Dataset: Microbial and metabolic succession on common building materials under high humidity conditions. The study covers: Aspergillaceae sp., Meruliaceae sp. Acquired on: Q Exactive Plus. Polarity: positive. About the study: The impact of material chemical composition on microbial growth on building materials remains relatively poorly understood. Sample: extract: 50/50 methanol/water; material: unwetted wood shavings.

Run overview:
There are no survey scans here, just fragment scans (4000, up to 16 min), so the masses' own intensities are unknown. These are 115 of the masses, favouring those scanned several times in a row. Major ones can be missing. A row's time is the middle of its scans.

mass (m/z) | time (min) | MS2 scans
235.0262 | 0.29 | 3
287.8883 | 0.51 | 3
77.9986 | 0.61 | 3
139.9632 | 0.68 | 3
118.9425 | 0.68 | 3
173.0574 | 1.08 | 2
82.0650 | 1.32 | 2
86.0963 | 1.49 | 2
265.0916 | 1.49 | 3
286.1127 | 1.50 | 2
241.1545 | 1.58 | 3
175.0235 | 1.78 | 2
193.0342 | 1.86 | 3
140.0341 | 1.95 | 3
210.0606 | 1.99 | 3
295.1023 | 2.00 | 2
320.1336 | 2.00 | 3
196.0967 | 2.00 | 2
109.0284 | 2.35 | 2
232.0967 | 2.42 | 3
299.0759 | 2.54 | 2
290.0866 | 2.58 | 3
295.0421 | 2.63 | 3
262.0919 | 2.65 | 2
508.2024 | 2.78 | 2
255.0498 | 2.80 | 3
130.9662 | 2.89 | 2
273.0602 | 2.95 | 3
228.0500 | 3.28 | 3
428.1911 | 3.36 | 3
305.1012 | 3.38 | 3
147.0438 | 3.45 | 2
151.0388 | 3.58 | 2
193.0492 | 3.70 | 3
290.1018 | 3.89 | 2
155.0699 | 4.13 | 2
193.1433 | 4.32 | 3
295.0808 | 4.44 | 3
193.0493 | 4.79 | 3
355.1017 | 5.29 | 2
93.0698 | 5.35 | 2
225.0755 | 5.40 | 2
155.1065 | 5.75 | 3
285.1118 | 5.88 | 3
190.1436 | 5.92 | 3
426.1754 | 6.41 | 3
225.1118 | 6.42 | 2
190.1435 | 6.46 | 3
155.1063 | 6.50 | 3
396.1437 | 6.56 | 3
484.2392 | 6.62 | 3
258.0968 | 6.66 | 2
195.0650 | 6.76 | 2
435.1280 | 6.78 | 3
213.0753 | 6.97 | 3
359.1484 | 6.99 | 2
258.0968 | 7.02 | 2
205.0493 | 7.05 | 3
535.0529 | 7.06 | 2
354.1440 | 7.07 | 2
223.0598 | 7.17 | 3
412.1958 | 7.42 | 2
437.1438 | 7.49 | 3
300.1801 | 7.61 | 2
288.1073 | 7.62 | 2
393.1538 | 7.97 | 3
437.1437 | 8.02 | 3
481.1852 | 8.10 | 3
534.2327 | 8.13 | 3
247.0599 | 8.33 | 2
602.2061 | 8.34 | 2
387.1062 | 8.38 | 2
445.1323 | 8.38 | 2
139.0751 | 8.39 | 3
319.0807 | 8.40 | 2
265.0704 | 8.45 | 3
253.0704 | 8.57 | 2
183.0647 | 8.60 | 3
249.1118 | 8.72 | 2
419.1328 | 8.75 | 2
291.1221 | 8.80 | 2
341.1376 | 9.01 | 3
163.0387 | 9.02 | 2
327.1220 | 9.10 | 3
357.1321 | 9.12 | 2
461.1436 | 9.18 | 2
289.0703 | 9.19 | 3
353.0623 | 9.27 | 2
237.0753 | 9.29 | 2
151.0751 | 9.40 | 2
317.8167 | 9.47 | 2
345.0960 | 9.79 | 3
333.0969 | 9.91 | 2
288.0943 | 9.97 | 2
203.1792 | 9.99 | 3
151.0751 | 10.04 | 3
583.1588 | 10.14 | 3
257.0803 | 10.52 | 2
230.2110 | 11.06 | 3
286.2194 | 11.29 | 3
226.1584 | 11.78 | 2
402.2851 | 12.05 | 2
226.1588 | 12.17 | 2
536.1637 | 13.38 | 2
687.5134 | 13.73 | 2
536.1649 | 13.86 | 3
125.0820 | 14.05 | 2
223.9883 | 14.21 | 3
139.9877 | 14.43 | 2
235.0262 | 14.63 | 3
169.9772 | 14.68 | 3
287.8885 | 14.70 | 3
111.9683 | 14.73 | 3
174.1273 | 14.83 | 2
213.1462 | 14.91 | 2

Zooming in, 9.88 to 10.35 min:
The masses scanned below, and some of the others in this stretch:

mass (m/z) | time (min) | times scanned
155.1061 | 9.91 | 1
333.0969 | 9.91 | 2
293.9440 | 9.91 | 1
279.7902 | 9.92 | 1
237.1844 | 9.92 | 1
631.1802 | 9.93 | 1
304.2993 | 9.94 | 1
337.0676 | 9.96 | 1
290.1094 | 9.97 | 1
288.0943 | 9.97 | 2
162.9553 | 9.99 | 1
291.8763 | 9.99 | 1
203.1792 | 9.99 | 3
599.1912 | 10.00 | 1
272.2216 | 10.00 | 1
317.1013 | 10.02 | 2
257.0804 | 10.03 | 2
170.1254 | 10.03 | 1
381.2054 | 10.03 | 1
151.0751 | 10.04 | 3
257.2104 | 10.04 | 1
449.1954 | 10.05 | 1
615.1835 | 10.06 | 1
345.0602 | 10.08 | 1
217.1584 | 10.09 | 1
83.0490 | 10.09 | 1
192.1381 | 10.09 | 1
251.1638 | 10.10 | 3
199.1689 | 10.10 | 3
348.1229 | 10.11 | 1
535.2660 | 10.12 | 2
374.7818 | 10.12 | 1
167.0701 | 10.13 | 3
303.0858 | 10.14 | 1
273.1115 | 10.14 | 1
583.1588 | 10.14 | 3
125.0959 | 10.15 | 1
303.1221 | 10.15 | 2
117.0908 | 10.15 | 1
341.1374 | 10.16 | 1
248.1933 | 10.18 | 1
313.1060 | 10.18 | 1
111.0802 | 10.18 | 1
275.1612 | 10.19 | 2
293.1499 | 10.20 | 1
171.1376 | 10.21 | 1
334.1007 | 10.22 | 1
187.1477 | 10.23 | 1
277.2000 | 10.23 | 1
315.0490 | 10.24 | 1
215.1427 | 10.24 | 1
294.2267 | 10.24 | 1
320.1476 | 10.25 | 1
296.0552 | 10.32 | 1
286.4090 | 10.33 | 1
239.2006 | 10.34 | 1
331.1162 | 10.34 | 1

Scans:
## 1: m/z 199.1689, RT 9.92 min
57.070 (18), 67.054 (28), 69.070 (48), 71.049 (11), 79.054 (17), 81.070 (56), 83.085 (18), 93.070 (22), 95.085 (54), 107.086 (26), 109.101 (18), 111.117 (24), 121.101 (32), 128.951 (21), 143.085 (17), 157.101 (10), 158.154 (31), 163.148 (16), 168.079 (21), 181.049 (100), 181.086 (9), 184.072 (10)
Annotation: Ion C12H23O2+, likely [M+H]+ of C12H22O2; structure open. Estimated probability 0.94.
Peak formulas, by exact mass: m/z 57.070 C4H9+ | m/z 67.054 C5H7+ | m/z 69.070 C5H9+ | m/z 71.049 C4H7O+ | m/z 79.054 C6H7+ | m/z 81.070 C6H9+ | m/z 83.085 C6H11+ | m/z 93.070 C7H9+ | m/z 95.085 C7H11+ | m/z 107.086 C8H11+ | m/z 109.101 C8H13+ (loss of C4H10O2) | m/z 111.117 C8H15+ (loss of C4H8O2) | m/z 121.101 C9H13+ | m/z 163.148 C12H19+ (loss of 2 H2O)

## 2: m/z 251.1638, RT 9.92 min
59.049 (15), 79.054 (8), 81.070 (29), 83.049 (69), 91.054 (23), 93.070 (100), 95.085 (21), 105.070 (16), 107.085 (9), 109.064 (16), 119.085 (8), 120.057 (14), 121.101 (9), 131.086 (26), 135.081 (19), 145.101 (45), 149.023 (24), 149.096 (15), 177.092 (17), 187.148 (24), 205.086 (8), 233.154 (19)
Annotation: Ion formula C15H23O3+; adduct and structure open. Estimated probability 1.00.
Peak formulas, by exact mass: m/z 59.049 C3H7O+ | m/z 79.054 C6H7+ | m/z 81.070 C6H9+ | m/z 83.049 C5H7O+ | m/z 91.054 C7H7+ | m/z 93.070 C7H9+ | m/z 95.085 C7H11+ | m/z 105.070 C8H9+ | m/z 107.085 C8H11+ | m/z 109.064 C7H9O+ | m/z 119.085 C9H11+ | m/z 120.057 C8H8O+• | m/z 121.101 C9H13+ | m/z 131.086 C10H11+ | m/z 135.081 C9H11O+ | m/z 145.101 C11H13+ | m/z 149.096 C10H13O+ | m/z 177.092 C11H13O2+ (loss of C4H10O) | m/z 187.148 C14H19+ (loss of CH2O2 + H2O) | m/z 233.154 C15H21O2+ (loss of H2O)

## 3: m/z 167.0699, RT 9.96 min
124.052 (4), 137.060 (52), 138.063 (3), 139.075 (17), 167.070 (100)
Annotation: Ion formula C9H11O3+; adduct and structure open. Estimated probability 1.00.
Peak formulas, by exact mass: m/z 137.060 C8H9O2+ (loss of CH2O) | m/z 139.075 C8H11O2+ (loss of CO) | m/z 167.070 C9H11O3+ precursor

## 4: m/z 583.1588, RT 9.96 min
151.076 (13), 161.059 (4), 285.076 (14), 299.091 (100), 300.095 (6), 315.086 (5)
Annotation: Tentative composition C33H27O10+. Estimated probability 0.66.
Peak formulas, by exact mass: m/z 151.076 C9H11O2+ | m/z 161.059 C10H9O2+ | m/z 285.076 C16H13O5+ | m/z 299.091 C17H15O5+ | m/z 315.086 C17H15O6+

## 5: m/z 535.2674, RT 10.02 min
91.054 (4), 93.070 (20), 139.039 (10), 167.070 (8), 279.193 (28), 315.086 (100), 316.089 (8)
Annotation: Fragments with one fitting formula: 139.039 C7H7O3+, 93.070 C7H9+. No formula scored well. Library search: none.

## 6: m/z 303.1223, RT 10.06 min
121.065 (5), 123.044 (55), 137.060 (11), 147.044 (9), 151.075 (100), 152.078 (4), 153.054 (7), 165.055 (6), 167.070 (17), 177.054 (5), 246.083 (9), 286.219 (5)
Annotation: Ion formula C17H19O5+; adduct and structure open. Estimated probability 1.00.
Peak formulas, by exact mass: m/z 121.065 C8H9O+ | m/z 123.044 C7H7O2+ | m/z 137.060 C8H9O2+ | m/z 147.044 C9H7O2+ | m/z 151.075 C9H11O2+ | m/z 153.054 C8H9O3+ | m/z 165.055 C9H9O3+ | m/z 167.070 C9H11O3+ | m/z 177.054 C10H9O3+

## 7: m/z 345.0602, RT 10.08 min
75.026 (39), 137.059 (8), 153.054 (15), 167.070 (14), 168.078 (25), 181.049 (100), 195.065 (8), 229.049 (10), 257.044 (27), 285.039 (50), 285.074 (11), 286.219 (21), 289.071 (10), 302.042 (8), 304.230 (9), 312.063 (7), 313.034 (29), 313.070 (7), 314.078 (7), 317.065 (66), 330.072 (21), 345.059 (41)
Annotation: Formula only (level 4): ion C17H13O8+; adduct uncertain.
Peak formulas, by exact mass: m/z 181.049 C9H9O4+ | m/z 229.049 C13H9O4+ | m/z 257.044 C14H9O5+ (loss of C3H4O3) | m/z 285.039 C15H9O6+ (loss of C2H4O2) | m/z 289.071 C15H13O6+ (loss of C2O2) | m/z 313.034 C16H9O7+ (loss of CH4O) | m/z 317.065 C16H13O7+ (loss of CO) | m/z 345.059 C17H13O8+ precursor

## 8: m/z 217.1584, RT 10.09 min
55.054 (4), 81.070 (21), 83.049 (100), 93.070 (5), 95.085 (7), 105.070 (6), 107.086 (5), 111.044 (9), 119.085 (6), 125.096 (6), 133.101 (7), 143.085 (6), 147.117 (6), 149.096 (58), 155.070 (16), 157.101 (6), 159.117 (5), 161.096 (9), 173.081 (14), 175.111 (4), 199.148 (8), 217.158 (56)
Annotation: Ion formula C15H21O+; adduct and structure open. Estimated probability 0.99.
Peak formulas, by exact mass: m/z 55.054 C4H7+ | m/z 81.070 C6H9+ | m/z 83.049 C5H7O+ | m/z 93.070 C7H9+ | m/z 95.085 C7H11+ | m/z 105.070 C8H9+ | m/z 107.086 C8H11+ | m/z 119.085 C9H11+ (loss of C6H10O) | m/z 125.096 C8H13O+ (loss of C7H8) | m/z 133.101 C10H13+ (loss of C5H8O) | m/z 143.085 C11H11+ (loss of C4H10O) | m/z 147.117 C11H15+ (loss of C4H6O) | m/z 149.096 C10H13O+ (loss of C5H8) | m/z 157.101 C12H13+ (loss of C3H8O) | m/z 159.117 C12H15+ (loss of C3H6O) | m/z 161.096 C11H13O+ (loss of C4H8) | m/z 175.111 C12H15O+ (loss of C3H6) | m/z 199.148 C15H19+ (loss of H2O) | m/z 217.158 C15H21O+ precursor

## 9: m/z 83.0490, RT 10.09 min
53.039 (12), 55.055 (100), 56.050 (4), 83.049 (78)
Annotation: Ion formula C5H7O+; adduct and structure open. Estimated probability 1.00.
Peak formulas, by exact mass: m/z 53.039 C4H5+ (loss of CH2O) | m/z 55.055 C4H7+ (loss of CO) | m/z 83.049 C5H7O+ precursor

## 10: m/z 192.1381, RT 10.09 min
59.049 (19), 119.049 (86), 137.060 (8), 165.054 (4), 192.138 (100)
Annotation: Ion formula C12H18NO+; adduct and structure open. Estimated probability 1.00.
Peak formulas, by exact mass: m/z 59.049 C3H7O+ | m/z 119.049 C8H7O+ (loss of C4H11N) | m/z 192.138 C12H18NO+ precursor

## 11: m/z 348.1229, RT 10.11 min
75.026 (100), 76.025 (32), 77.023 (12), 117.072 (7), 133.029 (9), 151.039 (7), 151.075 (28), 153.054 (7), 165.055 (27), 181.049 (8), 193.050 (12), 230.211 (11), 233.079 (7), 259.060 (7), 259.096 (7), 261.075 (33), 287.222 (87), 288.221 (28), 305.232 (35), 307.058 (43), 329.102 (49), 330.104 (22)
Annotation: Fragments with one fitting formula: 153.054 C8H9O3+, 77.023 C2H5O3+. No formula scored well. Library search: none.

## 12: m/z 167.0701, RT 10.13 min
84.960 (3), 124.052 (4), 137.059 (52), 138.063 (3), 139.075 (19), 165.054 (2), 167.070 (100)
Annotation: Ion formula C9H11O3+; adduct and structure open. Estimated probability 1.00.
Peak formulas, by exact mass: m/z 137.059 C8H9O2+ (loss of CH2O) | m/z 139.075 C8H11O2+ (loss of CO) | m/z 167.070 C9H11O3+ precursor

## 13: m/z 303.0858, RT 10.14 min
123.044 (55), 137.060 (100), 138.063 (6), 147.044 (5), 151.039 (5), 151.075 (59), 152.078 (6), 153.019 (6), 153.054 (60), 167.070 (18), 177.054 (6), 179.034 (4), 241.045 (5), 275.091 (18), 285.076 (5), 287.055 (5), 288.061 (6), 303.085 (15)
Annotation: Ion C16H15O6+, likely [M+H]+ of C16H14O6; structure open. Estimated probability 0.98.
Peak formulas, by exact mass: m/z 123.044 C7H7O2+ | m/z 137.060 C8H9O2+ | m/z 147.044 C9H7O2+ | m/z 151.039 C8H7O3+ | m/z 151.075 C9H11O2+ | m/z 153.019 C7H5O4+ | m/z 153.054 C8H9O3+ | m/z 167.070 C9H11O3+ | m/z 177.054 C10H9O3+ | m/z 179.034 C9H7O4+ | m/z 275.091 C15H15O5+ (loss of CO) | m/z 285.076 C16H13O5+ (loss of H2O) | m/z 287.055 C15H11O6+ (loss of CH4) | m/z 303.085 C16H15O6+ precursor

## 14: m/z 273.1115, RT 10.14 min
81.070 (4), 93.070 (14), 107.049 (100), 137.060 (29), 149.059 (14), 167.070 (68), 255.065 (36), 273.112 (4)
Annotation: Ion C16H17O4+, likely [M+H]+ of C16H16O4; structure open. Estimated probability 0.98. Class: Linear 1,3-diarylpropanoids.
Chance of each structure for C16H16O4 [M+H]+: 18% COc1cc(O)ccc1C(=O)CCc1ccc(O)cc1 | 82% other
Peak formulas, by exact mass: m/z 81.070 C6H9+ | m/z 93.070 C7H9+ | m/z 107.049 C7H7O+ | m/z 137.060 C8H9O2+ | m/z 149.059 C9H9O2+ | m/z 167.070 C9H11O3+ | m/z 273.112 C16H17O4+ precursor

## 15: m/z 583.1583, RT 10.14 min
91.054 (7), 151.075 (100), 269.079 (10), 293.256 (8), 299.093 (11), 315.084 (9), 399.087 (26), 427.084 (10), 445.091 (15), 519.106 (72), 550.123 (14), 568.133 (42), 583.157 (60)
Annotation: Tentative composition C33H27O10+. Estimated probability 0.70.
Chance of each structure for C33H26O10 [M+H]+: 18% Santalin A, COc1cc(O)ccc1-c1c(Cc2ccc(O)c(O)c2)c2oc3cc(O)c(O)cc3cc2c2c(OC)c(=O)c(OC)cc12 | 10% COc1ccc(Cc2c(-c3ccc(O)cc3O)c3cc(O)c(O)c(OC)c3c3cc4cc(O)c(=O)cc-4oc23)c(OC)c1 (in silico) | 72% other
Peak formulas, by exact mass: m/z 91.054 C7H7+ | m/z 151.075 C9H11O2+ | m/z 399.087 C24H15O6+ | m/z 445.091 C25H17O8+ | m/z 519.106 C31H19O8+ | m/z 550.123 C32H22O9+• | m/z 568.133 C32H24O10+• | m/z 583.157 C33H27O10+ precursor

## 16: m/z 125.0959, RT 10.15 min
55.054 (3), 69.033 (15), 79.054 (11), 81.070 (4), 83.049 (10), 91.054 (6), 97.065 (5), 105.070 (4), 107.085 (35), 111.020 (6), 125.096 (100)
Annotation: Ion formula C8H13O+; adduct and structure open. Estimated probability 1.00.
Peak formulas, by exact mass: m/z 55.054 C4H7+ (loss of C4H6O) | m/z 69.033 C4H5O+ (loss of C4H8) | m/z 79.054 C6H7+ (loss of C2H6O) | m/z 81.070 C6H9+ (loss of C2H4O) | m/z 83.049 C5H7O+ (loss of C3H6) | m/z 91.054 C7H7+ | m/z 97.065 C6H9O+ (loss of C2H4) | m/z 107.085 C8H11+ (loss of H2O) | m/z 125.096 C8H13O+ precursor

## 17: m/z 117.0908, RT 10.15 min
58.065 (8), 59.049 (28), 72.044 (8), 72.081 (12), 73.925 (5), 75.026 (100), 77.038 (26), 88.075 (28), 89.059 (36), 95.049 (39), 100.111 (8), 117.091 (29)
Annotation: Tentative composition C6H13O2+. Much of the strong signal is not assigned to this ion.

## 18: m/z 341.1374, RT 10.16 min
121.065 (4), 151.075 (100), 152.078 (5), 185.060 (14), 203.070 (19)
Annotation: Tentative composition C20H21O5+. Estimated probability 0.73.
Peak formulas, by exact mass: m/z 121.065 C8H9O+ | m/z 151.075 C9H11O2+ | m/z 185.060 C12H9O2+ | m/z 203.070 C12H11O3+

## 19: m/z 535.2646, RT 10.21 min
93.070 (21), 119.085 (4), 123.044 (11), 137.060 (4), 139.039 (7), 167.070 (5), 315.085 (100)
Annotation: Fragments with one fitting formula: 139.039 C7H7O3+, 123.044 C7H7O2+, 93.070 C7H9+. Tentative formulas, best first: C27H39N2O9+, score 0.43. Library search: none.

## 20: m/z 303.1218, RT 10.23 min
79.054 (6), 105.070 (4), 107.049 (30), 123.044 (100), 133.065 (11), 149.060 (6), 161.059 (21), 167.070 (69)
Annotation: Ion C17H19O5+, likely [M+H]+ of C17H18O5; structure open. Estimated probability 0.99. Class: Isoflavonoids.
Chance of each structure for C17H18O5 [M+H]+: 35% COc1ccc(C2COc3cc(O)ccc3C2)c(OC)c1O | 14% 3-(2-Hydroxy-3,4-dimethoxyphenyl)-7-chromanol, COc1ccc(C2COc3cc(O)ccc3C2)c(O)c1OC | 7% Sphaerosin, COc1c(O)ccc(C2COc3cc(O)ccc3C2)c1OC | 5% COc1cc(C2COc3cc(O)ccc3C2)cc(O)c1OC | 3% COc1cc(OC)c(C2COc3cc(O)ccc3C2)cc1O (in silico) | 36% other
Peak formulas, by exact mass: m/z 79.054 C6H7+ | m/z 105.070 C8H9+ | m/z 107.049 C7H7O+ | m/z 123.044 C7H7O2+ | m/z 133.065 C9H9O+ | m/z 149.060 C9H9O2+ | m/z 161.059 C10H9O2+ | m/z 167.070 C9H11O3+

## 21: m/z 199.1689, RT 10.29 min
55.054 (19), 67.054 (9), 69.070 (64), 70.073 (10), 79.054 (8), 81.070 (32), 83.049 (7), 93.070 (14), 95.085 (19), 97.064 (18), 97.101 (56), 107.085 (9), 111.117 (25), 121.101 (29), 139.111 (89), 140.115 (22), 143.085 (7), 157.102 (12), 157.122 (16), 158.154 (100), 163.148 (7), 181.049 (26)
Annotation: Ion C12H23O2+, likely [M+H]+ of C12H22O2; structure open. Estimated probability 0.92.
Peak formulas, by exact mass: m/z 55.054 C4H7+ | m/z 67.054 C5H7+ | m/z 69.070 C5H9+ | m/z 79.054 C6H7+ | m/z 81.070 C6H9+ | m/z 83.049 C5H7O+ | m/z 93.070 C7H9+ | m/z 95.085 C7H11+ | m/z 97.064 C6H9O+ | m/z 97.101 C7H13+ | m/z 107.085 C8H11+ | m/z 111.117 C8H15+ (loss of C4H8O2) | m/z 121.101 C9H13+ | m/z 139.111 C9H15O+ (loss of C3H8O) | m/z 157.122 C9H17O2+ (loss of C3H6) | m/z 163.148 C12H19+ (loss of 2 H2O)

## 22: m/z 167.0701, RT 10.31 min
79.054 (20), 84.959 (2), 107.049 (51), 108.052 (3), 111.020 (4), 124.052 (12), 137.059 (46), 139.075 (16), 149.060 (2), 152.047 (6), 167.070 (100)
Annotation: Ion formula C9H11O3+; adduct and structure open. Possibly formed in the source. Estimated probability 1.00.
Peak formulas, by exact mass: m/z 79.054 C6H7+ (loss of C3H4O3) | m/z 107.049 C7H7O+ (loss of C2H4O2) | m/z 124.052 C7H8O2+• | m/z 137.059 C8H9O2+ (loss of CH2O) | m/z 139.075 C8H11O2+ (loss of CO) | m/z 149.060 C9H9O2+ (loss of H2O) | m/z 152.047 C8H8O3+• | m/z 167.070 C9H11O3+ precursor

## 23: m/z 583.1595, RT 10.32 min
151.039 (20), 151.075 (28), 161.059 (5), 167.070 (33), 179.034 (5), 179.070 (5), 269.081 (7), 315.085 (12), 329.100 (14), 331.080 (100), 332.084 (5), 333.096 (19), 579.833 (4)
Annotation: Tentative composition C33H27O10+. A better scan would help confirm this. Estimated probability 0.68.
Chance of each structure for C33H26O10 [M+H]+: 11% Santalin A, COc1cc(O)ccc1-c1c(Cc2ccc(O)c(O)c2)c2oc3cc(O)c(O)cc3cc2c2c(OC)c(=O)c(OC)cc12 | 6% COc1ccc(Cc2c(-c3ccc(O)cc3O)c3cc(O)c(O)c(OC)c3c3cc4cc(O)c(=O)cc-4oc23)c(OC)c1 (in silico) | 83% other
Peak formulas, by exact mass: m/z 151.039 C8H7O3+ | m/z 151.075 C9H11O2+ | m/z 161.059 C10H9O2+ | m/z 167.070 C9H11O3+ | m/z 179.034 C9H7O4+ | m/z 179.070 C10H11O3+ | m/z 269.081 C16H13O4+ | m/z 315.085 C17H15O6+ | m/z 329.100 C18H17O6+ | m/z 331.080 C17H15O7+ | m/z 333.096 C17H17O7+

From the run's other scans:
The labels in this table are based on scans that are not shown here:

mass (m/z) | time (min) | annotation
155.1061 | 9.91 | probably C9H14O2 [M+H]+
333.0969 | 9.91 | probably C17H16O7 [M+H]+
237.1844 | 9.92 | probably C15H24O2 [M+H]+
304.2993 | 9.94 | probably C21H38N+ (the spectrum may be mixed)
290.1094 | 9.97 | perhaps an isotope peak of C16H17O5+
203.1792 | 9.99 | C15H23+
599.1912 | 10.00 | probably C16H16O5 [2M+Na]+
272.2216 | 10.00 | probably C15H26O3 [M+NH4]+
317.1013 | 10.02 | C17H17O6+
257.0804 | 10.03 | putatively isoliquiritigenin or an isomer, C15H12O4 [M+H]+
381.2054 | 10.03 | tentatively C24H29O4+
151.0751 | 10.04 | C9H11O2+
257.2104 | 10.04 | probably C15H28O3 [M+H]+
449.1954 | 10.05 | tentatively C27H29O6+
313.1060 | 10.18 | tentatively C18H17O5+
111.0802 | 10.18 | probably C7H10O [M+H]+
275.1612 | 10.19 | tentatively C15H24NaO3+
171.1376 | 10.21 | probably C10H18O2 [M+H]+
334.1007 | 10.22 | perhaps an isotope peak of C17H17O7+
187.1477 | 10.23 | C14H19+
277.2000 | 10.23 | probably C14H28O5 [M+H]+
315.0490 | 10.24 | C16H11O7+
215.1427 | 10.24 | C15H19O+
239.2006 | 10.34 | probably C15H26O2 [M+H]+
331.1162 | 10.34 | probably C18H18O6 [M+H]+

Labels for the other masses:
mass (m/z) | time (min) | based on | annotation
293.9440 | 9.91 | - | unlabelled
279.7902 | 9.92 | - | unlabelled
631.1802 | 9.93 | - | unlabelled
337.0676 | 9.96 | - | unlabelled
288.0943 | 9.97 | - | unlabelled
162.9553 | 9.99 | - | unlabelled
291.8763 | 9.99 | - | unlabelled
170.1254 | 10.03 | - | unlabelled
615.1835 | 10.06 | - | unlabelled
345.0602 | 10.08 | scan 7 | C17H13O8+
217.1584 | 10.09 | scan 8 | C15H21O+
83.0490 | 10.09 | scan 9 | C5H7O+
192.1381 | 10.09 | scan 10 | C12H18NO+
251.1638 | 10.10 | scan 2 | C15H23O3+
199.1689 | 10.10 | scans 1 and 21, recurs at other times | probably C12H22O2 [M+H]+ (perhaps background, or a peak's tail)
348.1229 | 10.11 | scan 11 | unlabelled
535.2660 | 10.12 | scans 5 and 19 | unlabelled
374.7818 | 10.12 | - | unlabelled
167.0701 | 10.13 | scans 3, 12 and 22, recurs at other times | C9H11O3+ (perhaps background, or a peak's tail)
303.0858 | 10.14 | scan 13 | probably C16H14O6 [M+H]+
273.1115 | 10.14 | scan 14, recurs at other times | probably C16H16O4 [M+H]+ (perhaps background, or a peak's tail)
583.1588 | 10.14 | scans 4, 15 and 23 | tentatively C33H27O10+
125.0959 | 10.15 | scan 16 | C8H13O+
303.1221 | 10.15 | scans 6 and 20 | probably C17H18O5 [M+H]+
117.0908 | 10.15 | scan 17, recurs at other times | tentatively C6H13O2+ (the spectrum may be mixed) (perhaps background, or a peak's tail)
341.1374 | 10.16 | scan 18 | tentatively C20H21O5+
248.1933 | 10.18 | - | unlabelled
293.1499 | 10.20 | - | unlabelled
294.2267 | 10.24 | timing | probably [M+NH4]+ of the molecule that gives 277.2000 (C14H28O5)
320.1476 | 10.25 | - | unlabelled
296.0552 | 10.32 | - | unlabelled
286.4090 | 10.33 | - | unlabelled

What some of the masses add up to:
- At 10.23 min, 2 masses probably come from one molecule, C14H28O5: 277.2000 [M+H]+ and 294.2267 [M+NH4]+.